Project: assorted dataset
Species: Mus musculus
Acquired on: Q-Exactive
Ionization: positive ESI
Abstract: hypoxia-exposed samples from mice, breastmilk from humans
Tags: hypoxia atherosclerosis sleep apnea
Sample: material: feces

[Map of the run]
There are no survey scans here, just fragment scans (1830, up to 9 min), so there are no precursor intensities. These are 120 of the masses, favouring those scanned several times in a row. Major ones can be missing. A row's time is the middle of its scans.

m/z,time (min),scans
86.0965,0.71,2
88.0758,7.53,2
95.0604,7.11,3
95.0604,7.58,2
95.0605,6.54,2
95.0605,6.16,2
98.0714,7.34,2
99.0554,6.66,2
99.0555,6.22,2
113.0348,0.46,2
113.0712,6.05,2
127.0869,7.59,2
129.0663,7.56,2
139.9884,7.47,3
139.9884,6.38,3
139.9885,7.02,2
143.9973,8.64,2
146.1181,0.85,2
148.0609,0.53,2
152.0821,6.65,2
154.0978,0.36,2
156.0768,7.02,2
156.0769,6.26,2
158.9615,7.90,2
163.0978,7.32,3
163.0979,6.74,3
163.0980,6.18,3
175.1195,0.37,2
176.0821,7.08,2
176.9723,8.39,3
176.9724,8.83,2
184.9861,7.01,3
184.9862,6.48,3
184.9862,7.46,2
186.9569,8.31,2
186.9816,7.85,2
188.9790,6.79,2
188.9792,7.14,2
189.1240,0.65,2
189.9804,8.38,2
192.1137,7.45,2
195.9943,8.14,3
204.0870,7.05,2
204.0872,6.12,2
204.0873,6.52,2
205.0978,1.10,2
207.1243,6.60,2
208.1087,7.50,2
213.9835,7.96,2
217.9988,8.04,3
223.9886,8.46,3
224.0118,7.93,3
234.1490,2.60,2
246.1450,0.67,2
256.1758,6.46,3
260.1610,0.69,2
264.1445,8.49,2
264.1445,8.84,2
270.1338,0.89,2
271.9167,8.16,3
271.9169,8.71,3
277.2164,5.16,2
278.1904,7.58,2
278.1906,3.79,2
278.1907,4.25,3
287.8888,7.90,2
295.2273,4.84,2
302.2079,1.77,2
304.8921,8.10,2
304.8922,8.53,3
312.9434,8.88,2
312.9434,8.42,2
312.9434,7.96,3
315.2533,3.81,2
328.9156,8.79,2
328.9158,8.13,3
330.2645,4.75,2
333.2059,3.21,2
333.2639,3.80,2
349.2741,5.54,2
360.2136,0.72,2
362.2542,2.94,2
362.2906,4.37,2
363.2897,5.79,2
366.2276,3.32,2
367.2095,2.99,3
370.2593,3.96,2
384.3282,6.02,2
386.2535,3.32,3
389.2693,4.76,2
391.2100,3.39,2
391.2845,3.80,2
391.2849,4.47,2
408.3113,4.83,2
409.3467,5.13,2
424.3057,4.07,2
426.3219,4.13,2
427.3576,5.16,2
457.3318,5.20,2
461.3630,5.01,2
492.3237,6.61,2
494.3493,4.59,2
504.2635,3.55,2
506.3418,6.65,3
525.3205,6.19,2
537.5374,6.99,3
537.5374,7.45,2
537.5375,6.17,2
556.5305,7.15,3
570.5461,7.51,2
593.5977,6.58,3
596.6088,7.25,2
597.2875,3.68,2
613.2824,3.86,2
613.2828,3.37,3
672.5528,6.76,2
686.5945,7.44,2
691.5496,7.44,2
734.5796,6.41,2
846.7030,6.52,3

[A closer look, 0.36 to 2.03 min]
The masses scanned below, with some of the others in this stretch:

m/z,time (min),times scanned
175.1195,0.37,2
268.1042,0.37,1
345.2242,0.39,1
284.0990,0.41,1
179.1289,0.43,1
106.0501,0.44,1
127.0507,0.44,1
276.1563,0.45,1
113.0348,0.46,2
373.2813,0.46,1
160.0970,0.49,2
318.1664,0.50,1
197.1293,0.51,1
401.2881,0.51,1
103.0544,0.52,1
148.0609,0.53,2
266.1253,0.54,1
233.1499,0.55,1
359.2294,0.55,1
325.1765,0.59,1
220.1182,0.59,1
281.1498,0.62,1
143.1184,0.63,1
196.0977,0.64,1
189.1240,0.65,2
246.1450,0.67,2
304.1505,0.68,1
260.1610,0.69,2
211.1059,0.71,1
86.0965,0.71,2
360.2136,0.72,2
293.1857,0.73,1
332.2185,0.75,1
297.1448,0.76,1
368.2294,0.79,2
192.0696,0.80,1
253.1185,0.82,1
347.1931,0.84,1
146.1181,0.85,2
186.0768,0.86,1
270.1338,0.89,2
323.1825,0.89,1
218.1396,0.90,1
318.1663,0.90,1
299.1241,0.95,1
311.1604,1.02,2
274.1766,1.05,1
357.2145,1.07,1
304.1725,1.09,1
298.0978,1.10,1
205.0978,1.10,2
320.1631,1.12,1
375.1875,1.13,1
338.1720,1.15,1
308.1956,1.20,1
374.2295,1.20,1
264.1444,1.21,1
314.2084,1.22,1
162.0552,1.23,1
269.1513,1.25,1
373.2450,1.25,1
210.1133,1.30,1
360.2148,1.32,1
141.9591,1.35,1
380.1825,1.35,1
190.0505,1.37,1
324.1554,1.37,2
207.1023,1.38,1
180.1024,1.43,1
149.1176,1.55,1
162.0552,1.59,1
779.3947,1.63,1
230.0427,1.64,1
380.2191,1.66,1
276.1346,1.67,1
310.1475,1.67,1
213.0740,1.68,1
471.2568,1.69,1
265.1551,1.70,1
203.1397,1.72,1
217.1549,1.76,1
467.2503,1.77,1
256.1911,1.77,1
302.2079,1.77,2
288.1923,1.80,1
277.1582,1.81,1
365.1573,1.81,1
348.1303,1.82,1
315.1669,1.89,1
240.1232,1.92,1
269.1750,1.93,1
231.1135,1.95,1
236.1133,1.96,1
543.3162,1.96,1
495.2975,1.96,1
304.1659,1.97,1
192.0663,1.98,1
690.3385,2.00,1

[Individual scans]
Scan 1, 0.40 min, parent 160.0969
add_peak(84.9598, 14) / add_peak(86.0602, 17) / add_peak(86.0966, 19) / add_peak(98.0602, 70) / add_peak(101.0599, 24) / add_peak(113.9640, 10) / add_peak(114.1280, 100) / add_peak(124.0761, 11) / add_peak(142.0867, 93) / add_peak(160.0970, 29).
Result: Likely formula C7H13NO3 ([M+H]+, ion C7H14NO3+). Confidence 0.96.
Assigned peaks: 160.0970 C7H14NO3+ (precursor); 142.0867 C7H12NO2+ (loss of H2O); 124.0761 C7H10NO+ (loss of 2 H2O); 101.0599 C5H9O2+ (loss of C2H5NO); 98.0602 C5H8NO+ (loss of C2H6O2); 86.0966 C5H12N+ (loss of C2H2O3); 86.0602 C4H8NO+ (loss of C3H6O2)
Candidates for C7H13NO3 [M+H]+, with the chance of each: 19% 1-(2,3-dihydroxypropyl)pyrrolidin-2-one, O=C1CCCN1CC(O)CO (in silico); 81% something else

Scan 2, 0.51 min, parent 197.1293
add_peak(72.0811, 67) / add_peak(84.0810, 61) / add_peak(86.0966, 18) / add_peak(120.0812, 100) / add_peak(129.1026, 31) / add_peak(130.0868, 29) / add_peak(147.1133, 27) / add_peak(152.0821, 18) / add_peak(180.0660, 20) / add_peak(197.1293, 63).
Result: Ion formula probably C10H17N2O2+. Confidence 0.76.
Assigned peaks: 197.1293 C10H17N2O2+ (precursor); 147.1133 C6H15N2O2+ (loss of C4H2); 130.0868 C6H12NO2+ (loss of C4H5N); 129.1026 C6H13N2O+ (loss of C4H4O); 120.0812 C8H10N+ (loss of C2H7NO2); 86.0966 C5H12N+; 84.0810 C5H10N+; 72.0811 C4H10N+
Candidates for C10H13NO2 [M+NH4]+, with the chance of each: 11% Methyl l-phenylalaninate, COC(=O)C(N)Cc1ccccc1; 89% something else

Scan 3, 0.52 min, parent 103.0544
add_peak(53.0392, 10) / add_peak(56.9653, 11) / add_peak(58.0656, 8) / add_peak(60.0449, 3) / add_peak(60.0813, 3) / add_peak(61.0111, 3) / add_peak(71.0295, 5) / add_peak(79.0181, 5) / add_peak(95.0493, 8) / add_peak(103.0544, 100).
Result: Ion formula probably C8H7+. The call may need more than this one scan.

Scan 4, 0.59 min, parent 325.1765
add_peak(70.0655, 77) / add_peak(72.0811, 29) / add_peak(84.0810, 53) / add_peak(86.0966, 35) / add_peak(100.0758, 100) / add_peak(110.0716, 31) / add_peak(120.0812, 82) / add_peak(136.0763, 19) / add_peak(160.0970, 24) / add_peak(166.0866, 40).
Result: Ion formula probably C16H25N2O5+. The call may need more than this one scan. Confidence 0.66.
Assigned peaks: 166.0866 C9H12NO2+; 160.0970 C7H14NO3+; 136.0763 C8H10NO+; 120.0812 C8H10N+; 100.0758 C5H10NO+; 86.0966 C5H12N+; 84.0810 C5H10N+; 72.0811 C4H10N+; 70.0655 C4H8N+

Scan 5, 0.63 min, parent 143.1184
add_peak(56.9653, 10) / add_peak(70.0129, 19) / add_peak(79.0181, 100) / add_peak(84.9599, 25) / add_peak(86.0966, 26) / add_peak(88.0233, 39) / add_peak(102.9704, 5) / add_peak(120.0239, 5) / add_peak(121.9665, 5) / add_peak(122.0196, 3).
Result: Ion formula probably C7H15N2O+. May be an in-source fragment. Much of the strong signal is not assigned to this ion.

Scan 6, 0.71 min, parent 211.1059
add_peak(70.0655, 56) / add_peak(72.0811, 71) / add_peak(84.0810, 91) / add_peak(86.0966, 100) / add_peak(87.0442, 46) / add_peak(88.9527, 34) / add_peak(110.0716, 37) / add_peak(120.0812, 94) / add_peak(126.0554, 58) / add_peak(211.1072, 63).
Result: Likely formula C8H16N2O3 ([M+Na]+, ion C8H16N2NaO3+). Confidence 0.85. Likely class: Carboxylic acids and derivatives. This ion alone may not settle the call.
Assigned peaks: 211.1072 C8H16N2NaO3+ (precursor); 126.0554 C6H8NO2+; 120.0812 C8H10N+; 87.0442 C4H7O2+; 86.0966 C5H12N+; 84.0810 C5H10N+; 72.0811 C4H10N+; 70.0655 C4H8N+

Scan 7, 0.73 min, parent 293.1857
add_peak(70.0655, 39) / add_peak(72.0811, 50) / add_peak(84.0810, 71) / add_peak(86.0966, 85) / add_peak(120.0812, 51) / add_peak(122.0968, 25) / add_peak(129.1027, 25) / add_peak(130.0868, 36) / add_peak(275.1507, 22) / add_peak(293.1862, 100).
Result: Formula candidates: C16H25N2O3+ 0.67. The first would be C16H24N2O3 as [M+H]+. If C16H25N2O3+: assigned product ions: 130.0868 C6H12NO2+, 129.1027 C6H13N2O+, 122.0968 C8H12N+, 120.0812 C8H10N+, 86.0966 C5H12N+, 84.0810 C5H10N+, 72.0811 C4H10N+, 70.0655 C4H8N+. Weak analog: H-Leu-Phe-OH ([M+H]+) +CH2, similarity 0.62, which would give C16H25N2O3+.

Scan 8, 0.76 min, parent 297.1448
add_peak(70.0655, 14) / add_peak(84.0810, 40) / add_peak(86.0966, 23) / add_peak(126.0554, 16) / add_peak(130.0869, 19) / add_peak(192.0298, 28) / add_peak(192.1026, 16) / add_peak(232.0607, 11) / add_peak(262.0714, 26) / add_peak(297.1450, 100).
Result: Likely formula C14H20N2O5 ([M+H]+, ion C14H21N2O5+). Confidence 0.90. Likely class: Carboxylic acids and derivatives. This scan alone may not settle the call.
Assigned peaks: 297.1450 C14H21N2O5+ (precursor); 192.1026 C11H14NO2+; 130.0869 C6H12NO2+; 126.0554 C6H8NO2+; 86.0966 C5H12N+; 84.0810 C5H10N+; 70.0655 C4H8N+
Candidates for C14H20N2O5 [M+H]+, with the chance of each: 7% CC(=O)NC(CCCCn1cc(O)c(=O)cc1C)C(=O)O (in silico); 4% CC(=O)NC(CCCCn1ccc(=O)c(O)c1C)C(=O)O (in silico); 89% something else

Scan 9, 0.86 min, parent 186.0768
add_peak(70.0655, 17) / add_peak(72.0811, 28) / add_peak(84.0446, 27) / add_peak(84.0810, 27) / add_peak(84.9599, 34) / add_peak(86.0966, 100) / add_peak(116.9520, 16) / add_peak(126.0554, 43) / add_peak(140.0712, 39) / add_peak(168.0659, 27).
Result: Likely formula C8H11NO4 ([M+H]+, ion C8H12NO4+). Confidence 0.83.
Assigned peaks: 168.0659 C8H10NO3+ (loss of H2O); 140.0712 C7H10NO2+ (loss of CH2O2); 126.0554 C6H8NO2+ (loss of C2H4O2); 86.0966 C5H12N+ (loss of C3O4); 84.0810 C5H10N+; 84.0446 C4H6NO+; 72.0811 C4H10N+; 70.0655 C4H8N+

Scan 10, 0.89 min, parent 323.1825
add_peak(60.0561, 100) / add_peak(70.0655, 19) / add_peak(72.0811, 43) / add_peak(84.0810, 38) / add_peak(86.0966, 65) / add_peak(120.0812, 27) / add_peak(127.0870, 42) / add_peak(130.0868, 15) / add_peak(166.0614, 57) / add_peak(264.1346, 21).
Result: Small ions: 130.0868 C6H12NO2+, 127.0870 C6H11N2O+, 120.0812 C8H10N+, 86.0966 C5H12N+, 84.0810 C5H10N+, 72.0811 C4H10N+, 70.0655 C4H8N+. Formula candidates: C14H23N6O3+ 0.10.

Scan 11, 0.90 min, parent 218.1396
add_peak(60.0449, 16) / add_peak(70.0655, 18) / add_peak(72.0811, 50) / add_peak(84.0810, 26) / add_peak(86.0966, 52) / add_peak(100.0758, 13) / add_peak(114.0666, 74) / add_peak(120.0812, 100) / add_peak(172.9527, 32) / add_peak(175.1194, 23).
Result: Ion formula probably C10H20NO4+. Confidence 0.54.
Assigned peaks: 120.0812 C8H10N+; 100.0758 C5H10NO+; 86.0966 C5H12N+; 84.0810 C5H10N+; 72.0811 C4H10N+; 70.0655 C4H8N+; 60.0449 C2H6NO+

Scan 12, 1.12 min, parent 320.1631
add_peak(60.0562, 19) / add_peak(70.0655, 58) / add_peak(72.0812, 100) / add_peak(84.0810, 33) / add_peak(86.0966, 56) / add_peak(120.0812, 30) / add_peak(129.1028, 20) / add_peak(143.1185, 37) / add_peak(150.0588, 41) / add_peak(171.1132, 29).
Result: Likely formula C13H25N3O4S ([M+H]+, ion C13H26N3O4S+). Confidence 0.98.
Assigned peaks: 171.1132 C8H15N2O2+; 150.0588 C5H12NO2S+; 143.1185 C7H15N2O+; 129.1028 C6H13N2O+; 120.0812 C8H10N+; 86.0966 C5H12N+; 84.0810 C5H10N+; 72.0812 C4H10N+; 70.0655 C4H8N+
Candidates for C13H25N3O4S [M+H]+, with the chance of each: 28% Val-Ala-Met, CSCCC(NC(=O)C(C)NC(=O)C(N)C(C)C)C(=O)O; 72% something else

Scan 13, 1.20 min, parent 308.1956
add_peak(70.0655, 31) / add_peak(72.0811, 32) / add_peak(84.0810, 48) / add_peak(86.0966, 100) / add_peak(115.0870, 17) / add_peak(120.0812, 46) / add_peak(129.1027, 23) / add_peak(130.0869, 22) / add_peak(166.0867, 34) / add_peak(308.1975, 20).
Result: Ion formula probably C16H26N3O3+. Confidence 0.75.
Assigned peaks: 308.1975 C16H26N3O3+ (precursor); 166.0867 C9H12NO2+; 130.0869 C6H12NO2+; 129.1027 C6H13N2O+; 120.0812 C8H10N+; 115.0870 C5H11N2O+; 86.0966 C5H12N+; 84.0810 C5H10N+; 72.0811 C4H10N+; 70.0655 C4H8N+

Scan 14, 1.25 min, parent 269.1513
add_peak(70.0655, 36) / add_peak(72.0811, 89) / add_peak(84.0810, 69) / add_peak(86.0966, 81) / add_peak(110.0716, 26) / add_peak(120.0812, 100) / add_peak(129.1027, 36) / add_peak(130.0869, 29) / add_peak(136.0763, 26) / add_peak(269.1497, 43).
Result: Small ions: 136.0763 C8H10NO+, 130.0869 C6H12NO2+, 129.1027 C6H13N2O+, 120.0812 C8H10N+, 110.0716 C5H8N3+, 86.0966 C5H12N+, 84.0810 C5H10N+, 72.0811 C4H10N+, 70.0655 C4H8N+. Formula candidates: C14H17N6+ 0.14.

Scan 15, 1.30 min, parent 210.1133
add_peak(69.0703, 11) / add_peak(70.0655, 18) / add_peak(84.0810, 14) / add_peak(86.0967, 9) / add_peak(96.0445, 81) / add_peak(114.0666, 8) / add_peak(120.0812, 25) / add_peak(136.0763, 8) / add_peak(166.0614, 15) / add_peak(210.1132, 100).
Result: Ion formula probably C11H16NO3+. Confidence 0.78.
Assigned peaks: 210.1132 C11H16NO3+ (precursor); 136.0763 C8H10NO+ (loss of C3H6O2); 120.0812 C8H10N+ (loss of C3H6O3); 96.0445 C5H6NO+; 86.0967 C5H12N+; 84.0810 C5H10N+; 70.0655 C4H8N+; 69.0703 C5H9+

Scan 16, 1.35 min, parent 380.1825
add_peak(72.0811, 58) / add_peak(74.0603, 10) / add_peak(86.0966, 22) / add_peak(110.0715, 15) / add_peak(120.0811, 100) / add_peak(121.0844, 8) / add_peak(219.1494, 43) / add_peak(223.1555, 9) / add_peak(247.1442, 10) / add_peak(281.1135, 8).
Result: [M+H]+ of C18H25N3O6; probably Val-Phe-Asp, CC(C)C(N)C(=O)NC(Cc1ccccc1)C(=O)NC(CC(=O)O)C(=O)O or a near isomer. Confidence 0.70. Likely class: Polypeptides.
Assigned peaks: 281.1135 C13H17N2O5+ (loss of C5H9NO); 247.1442 C14H19N2O2+; 219.1494 C13H19N2O+; 120.0811 C8H10N+; 110.0715 C5H8N3+; 86.0966 C5H12N+; 74.0603 C3H8NO+; 72.0811 C4H10N+

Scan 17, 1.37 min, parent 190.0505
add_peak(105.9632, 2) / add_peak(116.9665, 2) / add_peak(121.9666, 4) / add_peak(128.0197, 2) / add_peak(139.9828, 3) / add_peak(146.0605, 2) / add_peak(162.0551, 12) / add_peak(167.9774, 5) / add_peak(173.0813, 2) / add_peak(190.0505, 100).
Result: Ion formula probably C10H8NO3+. This scan alone may not settle the call.

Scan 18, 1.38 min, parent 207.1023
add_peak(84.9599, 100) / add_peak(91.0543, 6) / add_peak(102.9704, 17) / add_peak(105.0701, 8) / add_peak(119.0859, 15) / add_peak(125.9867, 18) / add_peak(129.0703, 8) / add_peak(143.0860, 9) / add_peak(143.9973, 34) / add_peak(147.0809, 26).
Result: Ion formula probably C12H15O3+. Much of the strong signal is not assigned to this ion.

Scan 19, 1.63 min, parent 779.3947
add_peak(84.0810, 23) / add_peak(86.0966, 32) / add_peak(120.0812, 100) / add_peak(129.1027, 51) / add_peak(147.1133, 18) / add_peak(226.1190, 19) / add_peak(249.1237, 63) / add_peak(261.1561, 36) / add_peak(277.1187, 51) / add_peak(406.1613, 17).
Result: Composition C35H55N8O12+; not identified further. Confidence 0.97. Likely class: Carboxylic acids and derivatives.
Assigned peaks: 277.1187 C14H17N2O4+; 261.1561 C10H21N4O4+; 249.1237 C13H17N2O3+; 226.1190 C10H16N3O3+; 147.1133 C6H15N2O2+; 129.1027 C6H13N2O+; 120.0812 C8H10N+; 86.0966 C5H12N+; 84.0810 C5H10N+

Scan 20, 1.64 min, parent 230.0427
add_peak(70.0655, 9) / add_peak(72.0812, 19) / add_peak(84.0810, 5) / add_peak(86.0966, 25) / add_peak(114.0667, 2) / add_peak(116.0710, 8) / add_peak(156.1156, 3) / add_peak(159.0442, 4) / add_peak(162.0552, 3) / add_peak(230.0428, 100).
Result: Composition C10H9NNaO4+; not identified further. This ion alone may not settle the call.

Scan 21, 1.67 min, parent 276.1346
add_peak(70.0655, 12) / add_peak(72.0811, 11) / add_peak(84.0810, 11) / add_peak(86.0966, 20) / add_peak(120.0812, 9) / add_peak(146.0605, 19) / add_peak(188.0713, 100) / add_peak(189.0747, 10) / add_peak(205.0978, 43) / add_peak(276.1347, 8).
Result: [M+H]+ of C14H17N3O3; probably Alanyl-tryptophan, CC(N)C(=O)NC(Cc1c[nH]c2ccccc12)C(=O)O or a near isomer. Confidence 0.71. Likely class: Carboxylic acids and derivatives.
Assigned peaks: 276.1347 C14H18N3O3+ (precursor); 205.0978 C11H13N2O2+ (loss of C3H5NO); 188.0713 C11H10NO2+ (loss of C3H8N2O); 146.0605 C9H8NO+; 120.0812 C8H10N+; 86.0966 C5H12N+; 84.0810 C5H10N+; 72.0811 C4H10N+; 70.0655 C4H8N+

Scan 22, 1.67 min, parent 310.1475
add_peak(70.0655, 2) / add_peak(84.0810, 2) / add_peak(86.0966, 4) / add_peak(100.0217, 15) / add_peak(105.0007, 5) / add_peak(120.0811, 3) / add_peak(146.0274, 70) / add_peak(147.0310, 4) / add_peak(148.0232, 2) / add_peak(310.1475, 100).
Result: Formula only (level 4): C16H23NO3S, [M+H]+.
Assigned peaks: 310.1475 C16H24NO3S+ (precursor); 146.0274 C5H8NO2S+; 105.0007 C3H5O2S+; 100.0217 C4H6NS+; 86.0966 C5H12N+

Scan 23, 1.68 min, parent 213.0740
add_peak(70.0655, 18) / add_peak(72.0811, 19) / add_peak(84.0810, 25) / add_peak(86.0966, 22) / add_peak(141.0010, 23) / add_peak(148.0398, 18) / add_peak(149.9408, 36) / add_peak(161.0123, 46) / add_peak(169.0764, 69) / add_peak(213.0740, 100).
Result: Small ions: 70.0655 C4H8N+.

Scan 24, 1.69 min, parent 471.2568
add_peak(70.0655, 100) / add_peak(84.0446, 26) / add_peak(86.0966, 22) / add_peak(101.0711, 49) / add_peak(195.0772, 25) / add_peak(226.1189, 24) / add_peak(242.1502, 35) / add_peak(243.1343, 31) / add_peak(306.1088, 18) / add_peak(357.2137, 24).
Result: Likely formula C20H34N6O7 ([M+H]+, ion C20H35N6O7+). Confidence 1.00.
Assigned peaks: 357.2137 C16H29N4O5+; 243.1343 C11H19N2O4+; 242.1502 C11H20N3O3+; 226.1189 C10H16N3O3+; 195.0772 C9H11N2O3+; 101.0711 C4H9N2O+; 86.0966 C5H12N+; 84.0446 C4H6NO+; 70.0655 C4H8N+
Candidates for C20H34N6O7 [M+H]+, with the chance of each: 9% CC(C)CC(NC(=O)C(CCC(N)=O)NC(=O)C1CCCN1C(=O)C(N)CC(N)=O)C(=O)O (in silico); 4% CCC(C)C(NC(=O)C(CCC(N)=O)NC(=O)C1CCCN1C(=O)C(N)CC(N)=O)C(=O)O (in silico); 87% something else

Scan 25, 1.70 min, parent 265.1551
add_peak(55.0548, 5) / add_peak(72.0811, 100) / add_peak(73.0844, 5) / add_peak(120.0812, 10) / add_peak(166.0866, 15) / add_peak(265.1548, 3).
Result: Neutral formula C14H20N2O3 ([M+H]+); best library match Valylphenylalanine, SMILES CC(C)C(N)C(=O)NC(Cc1ccccc1)C(=O)O. Class: Organic acids and derivatives / Carboxylic acids and derivatives.
Assigned peaks: 265.1548 C14H21N2O3+ (precursor); 166.0866 C9H12NO2+ from *NC(Cc1ccccc1)C(=O)O; 120.0812 C8H10N+ phenylalanine immonium; 72.0811 C4H10N+ valine immonium; 55.0548 C4H7+

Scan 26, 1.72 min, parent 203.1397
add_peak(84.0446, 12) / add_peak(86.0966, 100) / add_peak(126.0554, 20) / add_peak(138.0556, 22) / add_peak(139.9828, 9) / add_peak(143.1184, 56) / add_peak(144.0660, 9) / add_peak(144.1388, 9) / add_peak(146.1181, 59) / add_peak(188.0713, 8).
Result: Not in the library, but it fragments like Gly-Ile (CCC(C)C(NC(=O)CN)C(=O)O) offset by +14.0157 = +CH2. Ion C9H19N2O3+, neutral C9H18N2O3. Treat the relationship as a lead only.
Assigned peaks: 146.1181 C7H16NO2+ (loss of C2H3NO); 144.0660 C6H10NO3+ (loss of C3H9N); 143.1184 C7H15N2O+ (loss of C2H4O2); 126.0554 C6H8NO2+; 86.0966 C5H12N+; 84.0446 C4H6NO+

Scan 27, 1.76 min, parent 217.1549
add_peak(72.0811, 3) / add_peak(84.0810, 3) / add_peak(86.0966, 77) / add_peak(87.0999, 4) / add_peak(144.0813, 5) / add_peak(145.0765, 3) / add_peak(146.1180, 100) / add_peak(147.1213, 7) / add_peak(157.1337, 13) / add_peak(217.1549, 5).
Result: Likely formula C10H20N2O3 ([M+H]+, ion C10H21N2O3+). Confidence 0.99. Likely class: Carboxylic acids and derivatives.
Assigned peaks: 217.1549 C10H21N2O3+ (precursor); 157.1337 C8H17N2O+ (loss of C2H4O2); 146.1180 C7H16NO2+ (loss of C3H5NO); 86.0966 C5H12N+

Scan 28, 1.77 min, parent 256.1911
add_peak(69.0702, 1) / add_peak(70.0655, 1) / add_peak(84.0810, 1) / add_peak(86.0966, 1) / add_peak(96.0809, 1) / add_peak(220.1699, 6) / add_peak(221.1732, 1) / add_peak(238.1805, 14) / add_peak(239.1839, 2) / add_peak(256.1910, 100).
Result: Likely formula C14H25NO3 ([M+H]+, ion C14H26NO3+). Confidence 0.89.
Assigned peaks: 256.1910 C14H26NO3+ (precursor); 238.1805 C14H24NO2+ (loss of H2O); 220.1699 C14H22NO+ (loss of 2 H2O); 96.0809 C6H10N+; 86.0966 C5H12N+; 84.0810 C5H10N+; 70.0655 C4H8N+

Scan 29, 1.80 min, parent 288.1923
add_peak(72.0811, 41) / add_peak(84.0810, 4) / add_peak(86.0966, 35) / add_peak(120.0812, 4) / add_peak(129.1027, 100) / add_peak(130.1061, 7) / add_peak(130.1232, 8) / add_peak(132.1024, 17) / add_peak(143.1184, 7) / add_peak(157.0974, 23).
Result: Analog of ValylIsoleucine (CCC(C)C(NC(=O)C(N)C(C)C)C(=O)O); mass difference +57.0215, +C2H3NO. That gives C13H25N3O4 ([M+H]+). The link is tentative.
Assigned peaks: 143.1184 C7H15N2O+; 132.1024 C6H14NO2+; 129.1027 C6H13N2O+; 86.0966 C5H12N+; 84.0810 C5H10N+; 72.0811 C4H10N+

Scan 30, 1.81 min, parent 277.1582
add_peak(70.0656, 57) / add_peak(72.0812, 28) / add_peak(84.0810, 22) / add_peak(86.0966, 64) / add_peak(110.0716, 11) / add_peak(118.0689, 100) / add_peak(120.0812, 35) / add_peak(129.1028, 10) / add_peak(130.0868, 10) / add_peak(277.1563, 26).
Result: Likely formula C12H24N2O3S ([M+H]+, ion C12H25N2O3S+). Confidence 0.92. Likely class: Carboxylic acids and derivatives.
Assigned peaks: 277.1563 C12H25N2O3S+ (precursor); 130.0868 C6H12NO2+; 129.1028 C6H13N2O+; 120.0812 C8H10N+; 118.0689 C5H12NS+; 86.0966 C5H12N+; 84.0810 C5H10N+; 72.0812 C4H10N+; 70.0656 C4H8N+
Candidates for C12H24N2O3S [M+H]+, with the chance of each: 15% CCC(C)C(NC(=O)C(CCSC)NC)C(=O)O (in silico); 4% CNC(CCSC)C(=O)NC(CC(C)C)C(=O)O (in silico); 81% something else

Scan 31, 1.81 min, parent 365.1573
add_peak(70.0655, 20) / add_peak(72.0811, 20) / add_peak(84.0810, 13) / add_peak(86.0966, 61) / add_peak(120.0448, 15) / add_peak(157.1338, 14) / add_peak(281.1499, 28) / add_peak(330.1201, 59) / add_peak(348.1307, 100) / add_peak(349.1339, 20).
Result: Ion formula probably C15H21N6O5+. The call may need more than this one scan. Confidence 0.54.
Assigned peaks: 348.1307 C15H18N5O5+ (loss of NH3); 330.1201 C15H16N5O4+ (loss of H2O + NH3); 157.1338 C8H17N2O+; 120.0448 C7H6NO+; 86.0966 C5H12N+; 84.0810 C5H10N+; 72.0811 C4H10N+; 70.0655 C4H8N+

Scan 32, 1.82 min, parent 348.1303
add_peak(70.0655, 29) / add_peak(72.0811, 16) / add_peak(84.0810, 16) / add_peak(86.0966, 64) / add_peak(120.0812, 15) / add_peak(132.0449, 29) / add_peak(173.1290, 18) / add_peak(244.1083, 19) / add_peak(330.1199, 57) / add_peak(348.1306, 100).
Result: Ion formula probably C13H24KN3NaO4+. This ion alone may not settle the call. Confidence 0.66.
Assigned peaks: 348.1306 C13H24KN3NaO4+ (precursor); 330.1199 C13H22KN3NaO3+ (loss of H2O); 244.1083 C11H20KNNaO+; 173.1290 C8H17N2O2+; 132.0449 C8H6NO+; 120.0812 C8H10N+; 86.0966 C5H12N+; 84.0810 C5H10N+; 72.0811 C4H10N+; 70.0655 C4H8N+

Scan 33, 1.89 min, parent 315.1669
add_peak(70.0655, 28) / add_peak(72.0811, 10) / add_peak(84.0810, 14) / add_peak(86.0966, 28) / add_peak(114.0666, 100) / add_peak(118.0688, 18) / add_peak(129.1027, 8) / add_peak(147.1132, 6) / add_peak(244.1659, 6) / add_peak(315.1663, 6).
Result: Best formula C13H22N4O5 as [M+H]+; not identified further.
Assigned peaks: 315.1663 C13H23N4O5+ (precursor); 244.1659 C11H22N3O3+ (loss of C2HNO2); 147.1132 C6H15N2O2+; 129.1027 C6H13N2O+; 114.0666 C4H8N3O+; 86.0966 C5H12N+; 84.0810 C5H10N+; 72.0811 C4H10N+; 70.0655 C4H8N+

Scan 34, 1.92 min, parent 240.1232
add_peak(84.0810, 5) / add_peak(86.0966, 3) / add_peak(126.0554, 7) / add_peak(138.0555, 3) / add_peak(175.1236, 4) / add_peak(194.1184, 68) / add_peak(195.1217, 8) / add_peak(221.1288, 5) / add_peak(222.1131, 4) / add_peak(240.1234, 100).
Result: Likely formula C12H17NO4 ([M+H]+, ion C12H18NO4+). Confidence 0.98. Likely class: Carboxylic acids and derivatives.
Assigned peaks: 240.1234 C12H18NO4+ (precursor); 222.1131 C12H16NO3+ (loss of H2O); 194.1184 C11H16NO2+ (loss of CH2O2); 138.0555 C7H8NO2+; 126.0554 C6H8NO2+; 86.0966 C5H12N+; 84.0810 C5H10N+

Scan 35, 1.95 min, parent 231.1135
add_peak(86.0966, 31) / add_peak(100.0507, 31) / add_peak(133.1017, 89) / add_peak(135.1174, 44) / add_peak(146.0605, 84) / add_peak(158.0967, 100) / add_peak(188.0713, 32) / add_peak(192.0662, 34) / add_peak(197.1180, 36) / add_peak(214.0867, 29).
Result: [M+H]+ of C13H14N2O2; best candidate, uncertain: Tetrahydroharman-3-carboxylic acid, CC1NC(C(=O)O)Cc2c1[nH]c1ccccc21. Confidence 0.57.
Assigned peaks: 214.0867 C13H12NO2+ (loss of NH3); 188.0713 C11H10NO2+ (loss of C2H5N); 158.0967 C11H12N+ (loss of C2H3NO2); 146.0605 C9H8NO+ (loss of C4H7NO); 135.1174 C10H15+ (loss of C3N2O2); 133.1017 C10H13+ (loss of C3H2N2O2)
Candidates for C13H14N2O2 [M+H]+, with the chance of each: 57% Tetrahydroharman-3-carboxylic acid, CC1NC(C(=O)O)Cc2c1[nH]c1ccccc21; 4% CC1c2c([nH]c3ccccc23)CNC1C(=O)O; 39% something else

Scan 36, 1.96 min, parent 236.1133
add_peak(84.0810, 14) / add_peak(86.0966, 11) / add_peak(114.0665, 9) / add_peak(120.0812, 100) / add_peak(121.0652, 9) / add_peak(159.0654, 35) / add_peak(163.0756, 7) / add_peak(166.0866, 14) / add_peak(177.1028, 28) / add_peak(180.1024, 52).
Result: Composition C9H18NO6+; not identified further. Confidence 0.98.
Assigned peaks: 159.0654 C7H11O4+ (loss of C2H7NO2); 121.0652 C8H9O+

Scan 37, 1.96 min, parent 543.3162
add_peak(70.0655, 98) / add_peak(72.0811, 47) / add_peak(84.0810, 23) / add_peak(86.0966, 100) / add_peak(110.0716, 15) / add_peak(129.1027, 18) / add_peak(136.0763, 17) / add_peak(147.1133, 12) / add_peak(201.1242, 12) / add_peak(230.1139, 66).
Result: Likely formula C24H42N6O8 ([M+H]+, ion C24H43N6O8+). Confidence 0.91.
Assigned peaks: 230.1139 C9H16N3O4+; 201.1242 C9H17N2O3+; 147.1133 C6H15N2O2+; 136.0763 C8H10NO+; 129.1027 C6H13N2O+; 110.0716 C5H8N3+; 86.0966 C5H12N+; 84.0810 C5H10N+; 72.0811 C4H10N+; 70.0655 C4H8N+

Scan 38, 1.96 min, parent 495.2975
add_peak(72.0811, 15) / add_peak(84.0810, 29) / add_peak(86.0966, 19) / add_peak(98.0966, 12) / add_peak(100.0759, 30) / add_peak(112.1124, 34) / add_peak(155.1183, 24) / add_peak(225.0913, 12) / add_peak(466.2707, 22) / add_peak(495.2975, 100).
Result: Likely formula C28H38N4O4 ([M+H]+, ion C28H39N4O4+). Confidence 0.91.
Assigned peaks: 495.2975 C28H39N4O4+ (precursor); 466.2707 C27H36N3O4+ (loss of CH3N); 225.0913 C15H13O2+; 155.1183 C8H15N2O+; 112.1124 C7H14N+; 100.0759 C5H10NO+; 98.0966 C6H12N+; 86.0966 C5H12N+; 84.0810 C5H10N+; 72.0811 C4H10N+
Candidates for C28H38N4O4 [M+H]+, with the chance of each: 13% O=C1CC2NCCCNCCCCN(CCCN1)C(=O)CCc1ccc(O)c(c1)Oc1ccc2cc1 (in silico); 3% O=C1CC(c2ccc(O)cc2)NCCCNCCCCN(C(=O)C=Cc2ccc(O)cc2)CCCN1; 84% something else

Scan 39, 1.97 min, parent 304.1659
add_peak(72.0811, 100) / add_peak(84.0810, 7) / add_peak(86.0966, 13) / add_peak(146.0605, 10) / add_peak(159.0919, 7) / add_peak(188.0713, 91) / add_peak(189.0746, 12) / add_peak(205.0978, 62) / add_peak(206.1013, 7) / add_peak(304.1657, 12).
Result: Putatively Val-trp (C16H21N3O3, [M+H]+): C(c1c[nH]c2ccccc12)C(NC(=O)C(N)C(C)C)C(=O)O.
Assigned peaks: 304.1657 C16H22N3O3+ (precursor); 205.0978 C11H13N2O2+ from *NC(Cc1c[nH]c2ccccc12)C(=O)O; 188.0713 C11H10NO2+ from *C(Cc1c[nH]c2ccccc12)C(=O)O; 159.0919 C10H11N2+ tryptophan immonium; 146.0605 C9H8NO+; 86.0966 C5H12N+; 84.0810 C5H10N+; 72.0811 C4H10N+ valine immonium

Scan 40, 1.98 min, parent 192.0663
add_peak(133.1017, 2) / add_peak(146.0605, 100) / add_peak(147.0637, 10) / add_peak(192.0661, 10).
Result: [M+H]+ of C10H9NO3; best candidate, uncertain: 5-hydroxyindole-3-acetic acid, O=C(O)Cc1c[nH]c2ccc(O)cc12. Confidence 0.56. Likely class: Indoles and derivatives.
Assigned peaks: 192.0661 C10H10NO3+ (precursor); 146.0605 C9H8NO+ (loss of CH2O2)
Candidates for C10H9NO3 [M+H]+, with the chance of each: 56% 5-hydroxyindole-3-acetic acid, O=C(O)Cc1c[nH]c2ccc(O)cc12; 7% (2-oxo-2,3-dihydro-1H-indol-3-yl)acetic acid, O=C(O)CC1C(O)=Nc2ccccc21; 37% something else

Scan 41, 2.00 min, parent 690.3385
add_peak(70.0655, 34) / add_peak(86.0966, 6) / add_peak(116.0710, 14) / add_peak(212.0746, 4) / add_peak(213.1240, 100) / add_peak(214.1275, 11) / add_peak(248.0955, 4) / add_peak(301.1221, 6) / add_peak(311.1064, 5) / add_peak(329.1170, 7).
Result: Composition C30H52N5O11S+; not identified further. Confidence 0.91.
Assigned peaks: 329.1170 C14H21N2O5S+; 311.1064 C14H19N2O4S+; 213.1240 C10H17N2O3+; 212.0746 C10H14NO2S+; 116.0710 C5H10NO2+; 86.0966 C5H12N+; 70.0655 C4H8N+

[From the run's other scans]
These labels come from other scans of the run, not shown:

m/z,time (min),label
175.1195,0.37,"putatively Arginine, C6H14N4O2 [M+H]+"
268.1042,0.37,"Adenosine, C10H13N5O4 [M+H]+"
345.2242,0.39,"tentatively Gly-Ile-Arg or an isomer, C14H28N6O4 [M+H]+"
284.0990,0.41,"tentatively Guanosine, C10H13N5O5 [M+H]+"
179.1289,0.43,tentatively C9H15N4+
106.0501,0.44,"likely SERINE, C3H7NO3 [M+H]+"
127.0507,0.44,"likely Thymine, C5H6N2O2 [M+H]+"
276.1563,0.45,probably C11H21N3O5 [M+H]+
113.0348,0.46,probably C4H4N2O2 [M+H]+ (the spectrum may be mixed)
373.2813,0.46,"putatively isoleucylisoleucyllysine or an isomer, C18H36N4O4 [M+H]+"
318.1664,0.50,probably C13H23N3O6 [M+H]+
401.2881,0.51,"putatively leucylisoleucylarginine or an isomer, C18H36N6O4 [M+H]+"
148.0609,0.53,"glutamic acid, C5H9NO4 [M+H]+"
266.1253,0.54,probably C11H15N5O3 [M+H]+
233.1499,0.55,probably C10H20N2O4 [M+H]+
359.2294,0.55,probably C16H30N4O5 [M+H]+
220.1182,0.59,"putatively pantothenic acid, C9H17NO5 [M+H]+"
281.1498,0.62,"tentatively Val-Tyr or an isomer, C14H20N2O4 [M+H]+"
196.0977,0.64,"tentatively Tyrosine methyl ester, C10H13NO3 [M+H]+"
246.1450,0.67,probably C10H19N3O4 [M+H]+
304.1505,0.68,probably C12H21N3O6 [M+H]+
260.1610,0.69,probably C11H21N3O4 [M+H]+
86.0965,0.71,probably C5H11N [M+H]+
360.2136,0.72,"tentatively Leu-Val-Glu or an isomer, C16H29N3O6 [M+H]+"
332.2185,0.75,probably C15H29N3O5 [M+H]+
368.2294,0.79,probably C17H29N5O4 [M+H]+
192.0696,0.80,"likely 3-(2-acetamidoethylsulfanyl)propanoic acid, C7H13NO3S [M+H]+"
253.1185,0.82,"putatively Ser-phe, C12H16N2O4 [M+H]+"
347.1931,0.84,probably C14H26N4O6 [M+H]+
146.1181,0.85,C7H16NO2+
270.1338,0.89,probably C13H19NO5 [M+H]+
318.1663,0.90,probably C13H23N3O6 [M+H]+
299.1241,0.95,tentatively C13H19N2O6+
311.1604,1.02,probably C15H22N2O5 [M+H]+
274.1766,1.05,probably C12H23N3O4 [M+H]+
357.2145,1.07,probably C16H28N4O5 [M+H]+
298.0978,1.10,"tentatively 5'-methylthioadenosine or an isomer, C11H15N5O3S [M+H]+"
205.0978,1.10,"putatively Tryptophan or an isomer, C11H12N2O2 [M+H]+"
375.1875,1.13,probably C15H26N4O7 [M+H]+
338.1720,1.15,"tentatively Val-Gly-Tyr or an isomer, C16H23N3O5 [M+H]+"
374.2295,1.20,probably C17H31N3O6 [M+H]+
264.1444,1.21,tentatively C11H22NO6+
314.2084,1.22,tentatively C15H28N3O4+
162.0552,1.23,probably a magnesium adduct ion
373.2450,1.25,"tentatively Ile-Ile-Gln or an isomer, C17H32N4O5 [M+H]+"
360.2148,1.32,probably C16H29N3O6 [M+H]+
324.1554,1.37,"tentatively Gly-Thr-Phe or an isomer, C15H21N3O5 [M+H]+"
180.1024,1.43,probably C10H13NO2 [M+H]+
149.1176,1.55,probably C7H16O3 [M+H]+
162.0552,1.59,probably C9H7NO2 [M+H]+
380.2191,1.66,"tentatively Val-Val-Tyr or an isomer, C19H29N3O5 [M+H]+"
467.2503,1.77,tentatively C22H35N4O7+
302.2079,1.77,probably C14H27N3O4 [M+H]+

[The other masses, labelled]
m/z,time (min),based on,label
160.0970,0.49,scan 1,probably C7H13NO3 [M+H]+
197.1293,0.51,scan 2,tentatively C10H17N2O2+
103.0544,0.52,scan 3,tentatively C8H7+
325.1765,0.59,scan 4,tentatively C16H25N2O5+
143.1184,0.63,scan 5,tentatively C7H15N2O+ (the spectrum may be mixed)
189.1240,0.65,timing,probably [M+H]+ of the molecule that gives 211.1059 (C8H16N2O3)
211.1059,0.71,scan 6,probably C8H16N2O3 [M+Na]+
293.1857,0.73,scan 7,not assigned
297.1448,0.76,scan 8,probably C14H20N2O5 [M+H]+
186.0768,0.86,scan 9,probably C8H11NO4 [M+H]+
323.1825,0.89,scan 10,not assigned
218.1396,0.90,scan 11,tentatively C10H20NO4+
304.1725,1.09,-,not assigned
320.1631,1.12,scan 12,probably C13H25N3O4S [M+H]+
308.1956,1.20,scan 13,tentatively C16H26N3O3+
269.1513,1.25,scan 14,not assigned
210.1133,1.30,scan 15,tentatively C11H16NO3+
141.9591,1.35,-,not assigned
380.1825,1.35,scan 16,"likely Val-Phe-Asp or an isomer, C18H25N3O6 [M+H]+"
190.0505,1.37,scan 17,tentatively C10H8NO3+
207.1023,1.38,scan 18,tentatively C12H15O3+ (the spectrum may be mixed)
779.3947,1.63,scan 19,C35H55N8O12+
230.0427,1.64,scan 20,probably C10H9NNaO4+
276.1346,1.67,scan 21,"likely Alanyl-tryptophan or an isomer, C14H17N3O3 [M+H]+"
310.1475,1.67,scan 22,probably C16H23NO3S [M+H]+
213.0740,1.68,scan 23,not assigned
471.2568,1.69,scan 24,probably C20H34N6O7 [M+H]+
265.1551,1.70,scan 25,"putatively Valylphenylalanine, C14H20N2O3 [M+H]+"
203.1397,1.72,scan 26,C9H19N2O3+
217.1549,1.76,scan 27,probably C10H20N2O3 [M+H]+
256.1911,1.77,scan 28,probably C14H25NO3 [M+H]+
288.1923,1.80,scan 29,probably C13H25N3O4 [M+H]+
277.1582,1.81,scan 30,probably C12H24N2O3S [M+H]+
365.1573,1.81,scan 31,tentatively C15H21N6O5+
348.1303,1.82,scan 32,tentatively C13H24KN3NaO4+
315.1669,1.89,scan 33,probably C13H22N4O5 [M+H]+
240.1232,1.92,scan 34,probably C12H17NO4 [M+H]+
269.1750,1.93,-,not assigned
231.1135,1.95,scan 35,"tentatively Tetrahydroharman-3-carboxylic acid, C13H14N2O2 [M+H]+"
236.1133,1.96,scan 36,C9H18NO6+
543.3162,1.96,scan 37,probably C24H42N6O8 [M+H]+
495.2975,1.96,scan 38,probably C28H38N4O4 [M+H]+
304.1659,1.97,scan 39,"putatively Val-trp, C16H21N3O3 [M+H]+"
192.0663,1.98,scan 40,"tentatively 5-hydroxyindole-3-acetic acid, C10H9NO3 [M+H]+"
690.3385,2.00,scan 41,C30H52N5O11S+

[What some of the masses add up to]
- At 0.71 min, 2 masses probably come from one molecule, C8H16N2O3: 211.1059 [M+Na]+ and 189.1240 [M+H]+.